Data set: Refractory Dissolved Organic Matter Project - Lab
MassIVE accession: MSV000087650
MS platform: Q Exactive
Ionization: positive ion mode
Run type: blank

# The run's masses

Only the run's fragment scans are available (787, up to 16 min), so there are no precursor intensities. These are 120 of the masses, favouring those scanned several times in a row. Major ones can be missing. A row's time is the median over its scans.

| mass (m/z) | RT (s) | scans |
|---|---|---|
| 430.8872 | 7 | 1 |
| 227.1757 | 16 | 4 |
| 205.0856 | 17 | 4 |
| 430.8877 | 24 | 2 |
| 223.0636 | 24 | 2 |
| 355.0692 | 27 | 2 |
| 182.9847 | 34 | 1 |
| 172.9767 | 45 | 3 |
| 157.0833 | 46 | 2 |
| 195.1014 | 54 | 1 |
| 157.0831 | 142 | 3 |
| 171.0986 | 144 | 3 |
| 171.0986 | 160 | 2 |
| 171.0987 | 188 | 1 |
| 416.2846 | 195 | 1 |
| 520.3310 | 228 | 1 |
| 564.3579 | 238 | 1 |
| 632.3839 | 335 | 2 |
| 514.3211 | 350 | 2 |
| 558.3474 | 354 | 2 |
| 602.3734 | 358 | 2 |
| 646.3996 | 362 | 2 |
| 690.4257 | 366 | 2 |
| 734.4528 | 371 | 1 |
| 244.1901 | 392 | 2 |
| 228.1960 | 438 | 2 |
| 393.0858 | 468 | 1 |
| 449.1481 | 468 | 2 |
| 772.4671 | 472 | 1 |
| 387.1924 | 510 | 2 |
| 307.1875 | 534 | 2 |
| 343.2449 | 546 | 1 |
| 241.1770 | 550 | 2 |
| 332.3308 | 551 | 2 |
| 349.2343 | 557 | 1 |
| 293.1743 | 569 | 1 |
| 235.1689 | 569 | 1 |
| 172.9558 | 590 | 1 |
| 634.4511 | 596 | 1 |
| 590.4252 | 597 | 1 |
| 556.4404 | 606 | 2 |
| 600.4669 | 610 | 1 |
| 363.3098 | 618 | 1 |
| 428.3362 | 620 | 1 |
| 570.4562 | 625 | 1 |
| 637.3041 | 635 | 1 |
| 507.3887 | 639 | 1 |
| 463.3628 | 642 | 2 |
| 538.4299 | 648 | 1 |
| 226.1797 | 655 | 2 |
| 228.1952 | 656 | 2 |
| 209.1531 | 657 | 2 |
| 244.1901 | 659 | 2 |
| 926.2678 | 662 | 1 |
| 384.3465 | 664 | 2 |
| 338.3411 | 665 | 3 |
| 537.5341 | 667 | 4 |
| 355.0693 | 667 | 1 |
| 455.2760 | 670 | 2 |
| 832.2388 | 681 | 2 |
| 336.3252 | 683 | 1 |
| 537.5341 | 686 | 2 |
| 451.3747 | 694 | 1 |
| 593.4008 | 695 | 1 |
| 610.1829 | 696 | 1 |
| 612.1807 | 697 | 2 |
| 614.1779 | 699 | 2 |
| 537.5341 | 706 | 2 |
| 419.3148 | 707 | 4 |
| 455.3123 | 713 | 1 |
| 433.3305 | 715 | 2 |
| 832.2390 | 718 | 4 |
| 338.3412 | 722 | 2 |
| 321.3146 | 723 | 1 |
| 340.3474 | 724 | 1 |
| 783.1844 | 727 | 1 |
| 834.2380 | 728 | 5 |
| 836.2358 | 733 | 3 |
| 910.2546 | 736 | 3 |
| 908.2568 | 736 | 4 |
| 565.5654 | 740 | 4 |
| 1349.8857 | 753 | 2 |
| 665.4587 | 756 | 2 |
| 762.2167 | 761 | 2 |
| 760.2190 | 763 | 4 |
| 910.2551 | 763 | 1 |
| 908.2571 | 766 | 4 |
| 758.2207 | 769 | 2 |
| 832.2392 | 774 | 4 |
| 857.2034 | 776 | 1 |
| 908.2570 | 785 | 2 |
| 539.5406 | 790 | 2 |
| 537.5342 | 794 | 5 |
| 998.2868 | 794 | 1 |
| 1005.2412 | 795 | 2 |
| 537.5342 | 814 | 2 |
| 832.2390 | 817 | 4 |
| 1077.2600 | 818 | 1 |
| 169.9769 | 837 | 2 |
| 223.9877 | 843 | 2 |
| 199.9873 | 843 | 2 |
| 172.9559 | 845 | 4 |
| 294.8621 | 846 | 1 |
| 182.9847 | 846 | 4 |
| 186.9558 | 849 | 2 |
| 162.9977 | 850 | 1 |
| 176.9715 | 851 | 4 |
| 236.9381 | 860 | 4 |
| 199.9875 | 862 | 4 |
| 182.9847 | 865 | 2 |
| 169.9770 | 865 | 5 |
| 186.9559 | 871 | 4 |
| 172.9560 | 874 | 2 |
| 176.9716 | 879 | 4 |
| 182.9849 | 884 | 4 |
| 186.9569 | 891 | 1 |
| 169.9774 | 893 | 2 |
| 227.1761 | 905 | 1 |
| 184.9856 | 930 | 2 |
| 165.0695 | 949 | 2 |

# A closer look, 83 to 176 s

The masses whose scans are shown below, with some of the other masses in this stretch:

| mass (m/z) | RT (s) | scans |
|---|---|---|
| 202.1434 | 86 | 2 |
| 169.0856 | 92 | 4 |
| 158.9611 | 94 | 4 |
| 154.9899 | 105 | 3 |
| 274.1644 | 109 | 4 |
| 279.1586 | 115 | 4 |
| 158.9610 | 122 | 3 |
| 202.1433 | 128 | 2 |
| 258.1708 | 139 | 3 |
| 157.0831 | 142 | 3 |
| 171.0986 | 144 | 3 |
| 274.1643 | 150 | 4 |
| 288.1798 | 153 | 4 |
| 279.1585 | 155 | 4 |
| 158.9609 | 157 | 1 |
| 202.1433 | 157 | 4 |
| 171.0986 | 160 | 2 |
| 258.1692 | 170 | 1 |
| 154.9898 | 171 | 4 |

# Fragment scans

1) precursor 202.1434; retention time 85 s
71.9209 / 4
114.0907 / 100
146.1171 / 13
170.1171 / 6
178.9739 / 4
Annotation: C10H20NO3+; most likely C10H19NO3 as [M+H]+. No structure assigned. (p = 0.85).
Peaks:
- 114.0907 C6H12NO+ loss of C4H8O2
- 146.1171 C7H16NO2+ loss of C3H4O
- 170.1171 C9H16NO2+ loss of CH4O
Structure candidates for C10H19NO3 [M+H]+, most likely first:
- 0.12 methyl 6-(propanoylamino)hexanoate, CCC(=O)NCCCCCC(=O)OC
- 0.88 none of these

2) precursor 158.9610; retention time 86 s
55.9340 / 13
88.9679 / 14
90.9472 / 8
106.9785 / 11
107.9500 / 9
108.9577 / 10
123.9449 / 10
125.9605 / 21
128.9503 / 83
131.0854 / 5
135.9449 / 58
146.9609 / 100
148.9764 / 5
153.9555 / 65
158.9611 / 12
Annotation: Likely inorganic or metal-containing ion. (p = 0.80)

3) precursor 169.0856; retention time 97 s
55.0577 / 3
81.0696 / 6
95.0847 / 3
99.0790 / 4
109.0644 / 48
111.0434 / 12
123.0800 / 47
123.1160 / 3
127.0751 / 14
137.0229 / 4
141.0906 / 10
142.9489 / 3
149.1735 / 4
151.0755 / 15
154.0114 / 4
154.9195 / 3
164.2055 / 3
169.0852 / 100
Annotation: C9H13O3+; most likely C9H12O3 as [M+H]+. No structure assigned. (p = 0.84).
Peaks:
- 81.0696 C6H9+ loss of C3H4O3
- 95.0847 C7H11+ loss of C2H2O3
- 109.0644 C7H9O+ loss of C2H4O2
- 111.0434 C6H7O2+ loss of C3H6O
- 123.0800 C8H11O+ loss of CH2O2
- 127.0751 C7H11O2+ loss of C2H2O
- 141.0906 C8H13O2+ loss of CO
- 151.0755 C9H11O2+ loss of H2O
- 169.0852 C9H13O3+ precursor
Structure candidates for C9H12O3 [M+H]+, most likely first:
- 0.11 3-methyl-2-(3-oxobutyl)-2H-furan-5-one, CC(=O)CCC1OC(=O)C=C1C
- 0.04 3,5-dimethyl-5-(2-oxopropyl)furan-2-one, CC(=O)CC1(C)C=C(C)C(=O)O1
- 0.03 8-oxaspiro[4.5]decane-7,9-dione, O=C1CC2(CCCC2)CC(=O)O1
- 0.82 none of these

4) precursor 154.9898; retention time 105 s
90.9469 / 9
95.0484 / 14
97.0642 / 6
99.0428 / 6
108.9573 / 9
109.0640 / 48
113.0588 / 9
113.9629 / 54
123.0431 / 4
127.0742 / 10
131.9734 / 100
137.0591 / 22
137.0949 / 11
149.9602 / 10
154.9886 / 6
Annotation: Likely inorganic or metal-containing ion. (p = 0.80)

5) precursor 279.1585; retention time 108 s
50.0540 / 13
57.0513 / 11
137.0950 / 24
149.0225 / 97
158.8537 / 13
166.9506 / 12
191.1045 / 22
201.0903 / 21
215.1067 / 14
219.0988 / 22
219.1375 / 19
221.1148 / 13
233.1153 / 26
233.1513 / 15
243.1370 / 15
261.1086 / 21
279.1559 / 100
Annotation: C16H23O4+; most likely C16H22O4 as [M+H]+. No structure assigned. (p = 0.87). Likely class: Benzene and substituted derivatives.
Peaks:
- 137.0950 C9H13O+
- 149.0225 C8H5O3+
- 201.0903 C13H13O2+
- 219.1375 C14H19O2+ loss of C2H4O2
- 233.1153 C14H17O3+ loss of C2H6O
- 243.1370 C16H19O2+ loss of 2 H2O
- 279.1559 C16H23O4+ precursor

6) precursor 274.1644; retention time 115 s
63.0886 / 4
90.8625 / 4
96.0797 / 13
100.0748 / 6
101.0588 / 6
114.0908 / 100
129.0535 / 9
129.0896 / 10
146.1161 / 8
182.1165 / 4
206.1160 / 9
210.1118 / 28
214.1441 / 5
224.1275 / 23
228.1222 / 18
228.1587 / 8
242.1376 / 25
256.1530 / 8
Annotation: [M+H]+ of C13H23NO5; a weak lead is 6-[(6-methoxy-6-oxohexyl)amino]-6-oxohexanoic acid, COC(=O)CCCCCNC(=O)CCCCC(=O)O or something close to it. (p = 0.51).
Peaks:
- 96.0797 C6H10N+
- 100.0748 C5H10NO+
- 101.0588 C5H9O2+
- 114.0908 C6H12NO+
- 129.0535 C6H9O3+
- 129.0896 C7H13O2+
- 146.1161 C7H16NO2+
- 182.1165 C10H16NO2+ loss of C3H8O3
- 206.1160 C12H16NO2+
- 210.1118 C11H16NO3+
- 224.1275 C12H18NO3+
- 228.1222 C11H18NO4+ loss of C2H6O
- 228.1587 C12H22NO3+ loss of CH2O2
- 242.1376 C12H20NO4+ loss of CH4O
- 256.1530 C13H22NO4+ loss of H2O
Structure candidates for C13H23NO5 [M+H]+, most likely first:
- 0.17 6-[(6-methoxy-6-oxohexyl)amino]-6-oxohexanoic acid, COC(=O)CCCCCNC(=O)CCCCC(=O)O
- 0.04 O=C(O)CCCCCNC(=O)CCCCCC(=O)O (in silico)
- 0.79 none of these

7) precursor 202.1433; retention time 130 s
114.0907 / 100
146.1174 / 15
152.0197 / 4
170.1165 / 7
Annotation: C10H20NO3+; most likely C10H19NO3 as [M+H]+. No structure assigned. This scan alone may not settle the call. (p = 0.81).
Peaks:
- 114.0907 C6H12NO+ loss of C4H8O2
- 146.1174 C7H16NO2+ loss of C3H4O
- 170.1165 C9H16NO2+ loss of CH4O

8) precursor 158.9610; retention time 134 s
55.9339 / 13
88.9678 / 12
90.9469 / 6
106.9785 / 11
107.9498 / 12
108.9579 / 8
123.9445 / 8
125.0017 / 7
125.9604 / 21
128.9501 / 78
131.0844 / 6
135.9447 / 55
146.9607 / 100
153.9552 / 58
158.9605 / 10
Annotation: Likely inorganic or metal-containing ion. (p = 0.80)

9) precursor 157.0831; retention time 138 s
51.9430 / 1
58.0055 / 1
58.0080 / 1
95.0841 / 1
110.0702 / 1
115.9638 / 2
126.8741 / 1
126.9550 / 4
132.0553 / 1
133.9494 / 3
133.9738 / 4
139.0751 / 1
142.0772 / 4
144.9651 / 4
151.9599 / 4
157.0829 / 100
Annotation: By mass alone: 110.0702 C5H8N3+. Formula: undetermined. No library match.

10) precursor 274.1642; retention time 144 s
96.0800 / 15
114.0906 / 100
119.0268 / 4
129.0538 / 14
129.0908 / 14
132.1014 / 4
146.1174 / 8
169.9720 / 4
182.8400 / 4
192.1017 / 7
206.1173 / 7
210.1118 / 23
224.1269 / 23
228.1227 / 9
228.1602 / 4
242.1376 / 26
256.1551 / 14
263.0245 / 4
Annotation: [M+H]+ of C13H23NO5; a weak lead is 6-[(6-methoxy-6-oxohexyl)amino]-6-oxohexanoic acid, COC(=O)CCCCCNC(=O)CCCCC(=O)O or something close to it. (p = 0.51). Likely class: Fatty Acyls.
Peaks:
- 96.0800 C6H10N+
- 114.0906 C6H12NO+
- 129.0538 C6H9O3+
- 129.0908 C7H13O2+
- 132.1014 C6H14NO2+
- 146.1174 C7H16NO2+
- 192.1017 C11H14NO2+
- 206.1173 C12H16NO2+
- 210.1118 C11H16NO3+
- 224.1269 C12H18NO3+
- 228.1227 C11H18NO4+ loss of C2H6O
- 242.1376 C12H20NO4+ loss of CH4O
Structure candidates for C13H23NO5 [M+H]+, most likely first:
- 0.17 6-[(6-methoxy-6-oxohexyl)amino]-6-oxohexanoic acid, COC(=O)CCCCCNC(=O)CCCCC(=O)O
- 0.04 O=C(O)CCCCCNC(=O)CCCCCC(=O)O (in silico)
- 0.79 none of these

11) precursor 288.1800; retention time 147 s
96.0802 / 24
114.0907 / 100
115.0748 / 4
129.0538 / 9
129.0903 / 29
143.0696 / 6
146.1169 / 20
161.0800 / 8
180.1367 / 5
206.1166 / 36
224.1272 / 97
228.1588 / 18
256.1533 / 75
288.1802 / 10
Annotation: C14H26NO5+; most likely C14H25NO5 as [M+H]+. No structure assigned. (p = 1.00). Likely class: Fatty Acyls.
Peaks:
- 96.0802 C6H10N+
- 114.0907 C6H12NO+
- 115.0748 C6H11O2+
- 129.0538 C6H9O3+
- 129.0903 C7H13O2+
- 143.0696 C7H11O3+
- 146.1169 C7H16NO2+
- 161.0800 C7H13O4+
- 180.1367 C11H18NO+
- 206.1166 C12H16NO2+
- 224.1272 C12H18NO3+
- 228.1588 C12H22NO3+ loss of C2H4O2
- 256.1533 C13H22NO4+ loss of CH4O
- 288.1802 C14H26NO5+ precursor
Structure candidates for C14H25NO5 [M+H]+, most likely first:
- 0.10 COC(=O)CCCCCNC(=O)CCCCCC(=O)O (in silico)
- 0.05 COC(=O)CCCCCNC(=O)CCCCC(=O)OC (in silico)
- 0.85 none of these

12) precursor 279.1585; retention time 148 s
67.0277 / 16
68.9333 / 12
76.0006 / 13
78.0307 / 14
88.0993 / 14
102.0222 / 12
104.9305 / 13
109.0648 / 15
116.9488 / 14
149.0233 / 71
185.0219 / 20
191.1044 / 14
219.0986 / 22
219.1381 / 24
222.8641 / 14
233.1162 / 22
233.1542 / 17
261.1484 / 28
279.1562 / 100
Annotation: C16H23O4+; most likely C16H22O4 as [M+H]+. No structure assigned.

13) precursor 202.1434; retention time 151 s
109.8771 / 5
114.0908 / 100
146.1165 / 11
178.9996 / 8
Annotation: Candidate ion formulas, none certain: C10H20NO3+, score 0.51. The first would be C10H19NO3 as [M+H]+. Assuming C10H20NO3+: fragments: 146.1165 C7H16NO2+, 114.0908 C6H12NO+. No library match.

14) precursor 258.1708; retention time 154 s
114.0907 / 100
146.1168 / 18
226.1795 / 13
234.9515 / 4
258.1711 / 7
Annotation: Ion formula C13H24NO4+; adduct and structure open. (p = 0.94).
Peaks:
- 114.0907 C6H12NO+
- 146.1168 C7H16NO2+
- 258.1711 C13H24NO4+ precursor

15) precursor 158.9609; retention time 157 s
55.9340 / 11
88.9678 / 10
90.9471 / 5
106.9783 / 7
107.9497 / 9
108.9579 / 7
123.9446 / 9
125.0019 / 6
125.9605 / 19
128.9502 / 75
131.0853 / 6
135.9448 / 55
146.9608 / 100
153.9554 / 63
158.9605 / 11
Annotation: Likely inorganic or metal-containing ion. (p = 0.80)

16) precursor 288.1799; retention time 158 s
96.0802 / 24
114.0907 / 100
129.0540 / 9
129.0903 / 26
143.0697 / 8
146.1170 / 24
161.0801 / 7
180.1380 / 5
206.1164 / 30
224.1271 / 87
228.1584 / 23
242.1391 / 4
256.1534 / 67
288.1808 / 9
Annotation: C14H26NO5+; most likely C14H25NO5 as [M+H]+. No structure assigned. (p = 1.00).
Peaks:
- 96.0802 C6H10N+
- 114.0907 C6H12NO+
- 129.0540 C6H9O3+
- 129.0903 C7H13O2+
- 143.0697 C7H11O3+
- 146.1170 C7H16NO2+
- 161.0801 C7H13O4+
- 180.1380 C11H18NO+
- 206.1164 C12H16NO2+
- 224.1271 C12H18NO3+
- 228.1584 C12H22NO3+ loss of C2H4O2
- 256.1534 C13H22NO4+ loss of CH4O
- 288.1808 C14H26NO5+ precursor
Structure candidates for C14H25NO5 [M+H]+, most likely first:
- 0.10 COC(=O)CCCCCNC(=O)CCCCCC(=O)O (in silico)
- 0.05 COC(=O)CCCCCNC(=O)CCCCC(=O)OC (in silico)
- 0.85 none of these

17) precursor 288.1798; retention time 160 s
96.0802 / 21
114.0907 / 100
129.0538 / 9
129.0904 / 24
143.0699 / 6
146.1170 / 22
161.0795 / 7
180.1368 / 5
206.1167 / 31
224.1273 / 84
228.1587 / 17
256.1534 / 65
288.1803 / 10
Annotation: C14H26NO5+; most likely C14H25NO5 as [M+H]+. No structure assigned. (p = 1.00). Likely class: Fatty Acyls.
Peaks:
- 96.0802 C6H10N+
- 114.0907 C6H12NO+
- 129.0538 C6H9O3+
- 129.0904 C7H13O2+
- 143.0699 C7H11O3+
- 146.1170 C7H16NO2+
- 161.0795 C7H13O4+
- 180.1368 C11H18NO+
- 206.1167 C12H16NO2+
- 224.1273 C12H18NO3+
- 228.1587 C12H22NO3+ loss of C2H4O2
- 256.1534 C13H22NO4+ loss of CH4O
- 288.1803 C14H26NO5+ precursor
Structure candidates for C14H25NO5 [M+H]+, most likely first:
- 0.10 COC(=O)CCCCCNC(=O)CCCCCC(=O)O (in silico)
- 0.05 COC(=O)CCCCCNC(=O)CCCCC(=O)OC (in silico)
- 0.85 none of these

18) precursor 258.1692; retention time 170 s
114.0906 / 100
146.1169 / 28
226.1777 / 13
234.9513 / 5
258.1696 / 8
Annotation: Tentative composition C13H24NO4+. The call may need more than this one scan. (p = 0.79).
Peaks:
- 114.0906 C6H12NO+
- 146.1169 C7H16NO2+
- 258.1696 C13H24NO4+ precursor

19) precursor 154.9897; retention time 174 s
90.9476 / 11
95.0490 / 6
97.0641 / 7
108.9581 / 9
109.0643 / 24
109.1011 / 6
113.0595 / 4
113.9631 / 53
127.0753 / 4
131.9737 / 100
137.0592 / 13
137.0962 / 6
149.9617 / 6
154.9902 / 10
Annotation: Likely inorganic or metal-containing ion. (p = 0.80)

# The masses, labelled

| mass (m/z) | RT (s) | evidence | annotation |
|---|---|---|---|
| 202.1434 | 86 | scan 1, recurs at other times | probably C10H19NO3 [M+H]+ (perhaps background, or a peak's tail) |
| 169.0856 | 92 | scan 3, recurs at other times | probably C9H12O3 [M+H]+ (perhaps background, or a peak's tail) |
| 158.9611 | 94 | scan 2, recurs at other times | probably an inorganic or metal-containing ion (perhaps background, or a peak's tail) |
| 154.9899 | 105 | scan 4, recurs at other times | probably an inorganic or metal-containing ion (perhaps background, or a peak's tail) |
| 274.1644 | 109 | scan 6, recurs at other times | tentatively 6-[(6-methoxy-6-oxohexyl)amino]-6-oxohexanoic acid or an isomer, C13H23NO5 [M+H]+, usually a lab contaminant (perhaps background, or a peak's tail) |
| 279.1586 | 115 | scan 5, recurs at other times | probably C16H22O4 [M+H]+ (perhaps background, or a peak's tail) |
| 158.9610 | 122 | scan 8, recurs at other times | probably an inorganic or metal-containing ion (perhaps background, or a peak's tail) |
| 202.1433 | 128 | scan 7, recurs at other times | probably C10H19NO3 [M+H]+ (perhaps background, or a peak's tail) |
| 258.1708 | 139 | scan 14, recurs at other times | C13H24NO4+ (perhaps background, or a peak's tail) |
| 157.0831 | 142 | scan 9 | no label |
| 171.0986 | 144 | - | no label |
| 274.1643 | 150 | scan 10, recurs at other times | tentatively 6-[(6-methoxy-6-oxohexyl)amino]-6-oxohexanoic acid or an isomer, C13H23NO5 [M+H]+, usually a lab contaminant (perhaps background, or a peak's tail) |
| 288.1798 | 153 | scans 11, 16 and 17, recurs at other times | probably C14H25NO5 [M+H]+ (perhaps background, or a peak's tail) |
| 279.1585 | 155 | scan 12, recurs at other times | probably C16H22O4 [M+H]+ (perhaps background, or a peak's tail) |
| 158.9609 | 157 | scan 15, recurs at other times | probably an inorganic or metal-containing ion (perhaps background, or a peak's tail) |
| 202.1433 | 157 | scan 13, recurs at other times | no label (perhaps background, or a peak's tail) |
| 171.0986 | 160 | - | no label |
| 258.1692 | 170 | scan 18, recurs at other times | tentatively C13H24NO4+ (perhaps background, or a peak's tail) |
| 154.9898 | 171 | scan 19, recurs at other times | probably an inorganic or metal-containing ion (perhaps background, or a peak's tail) |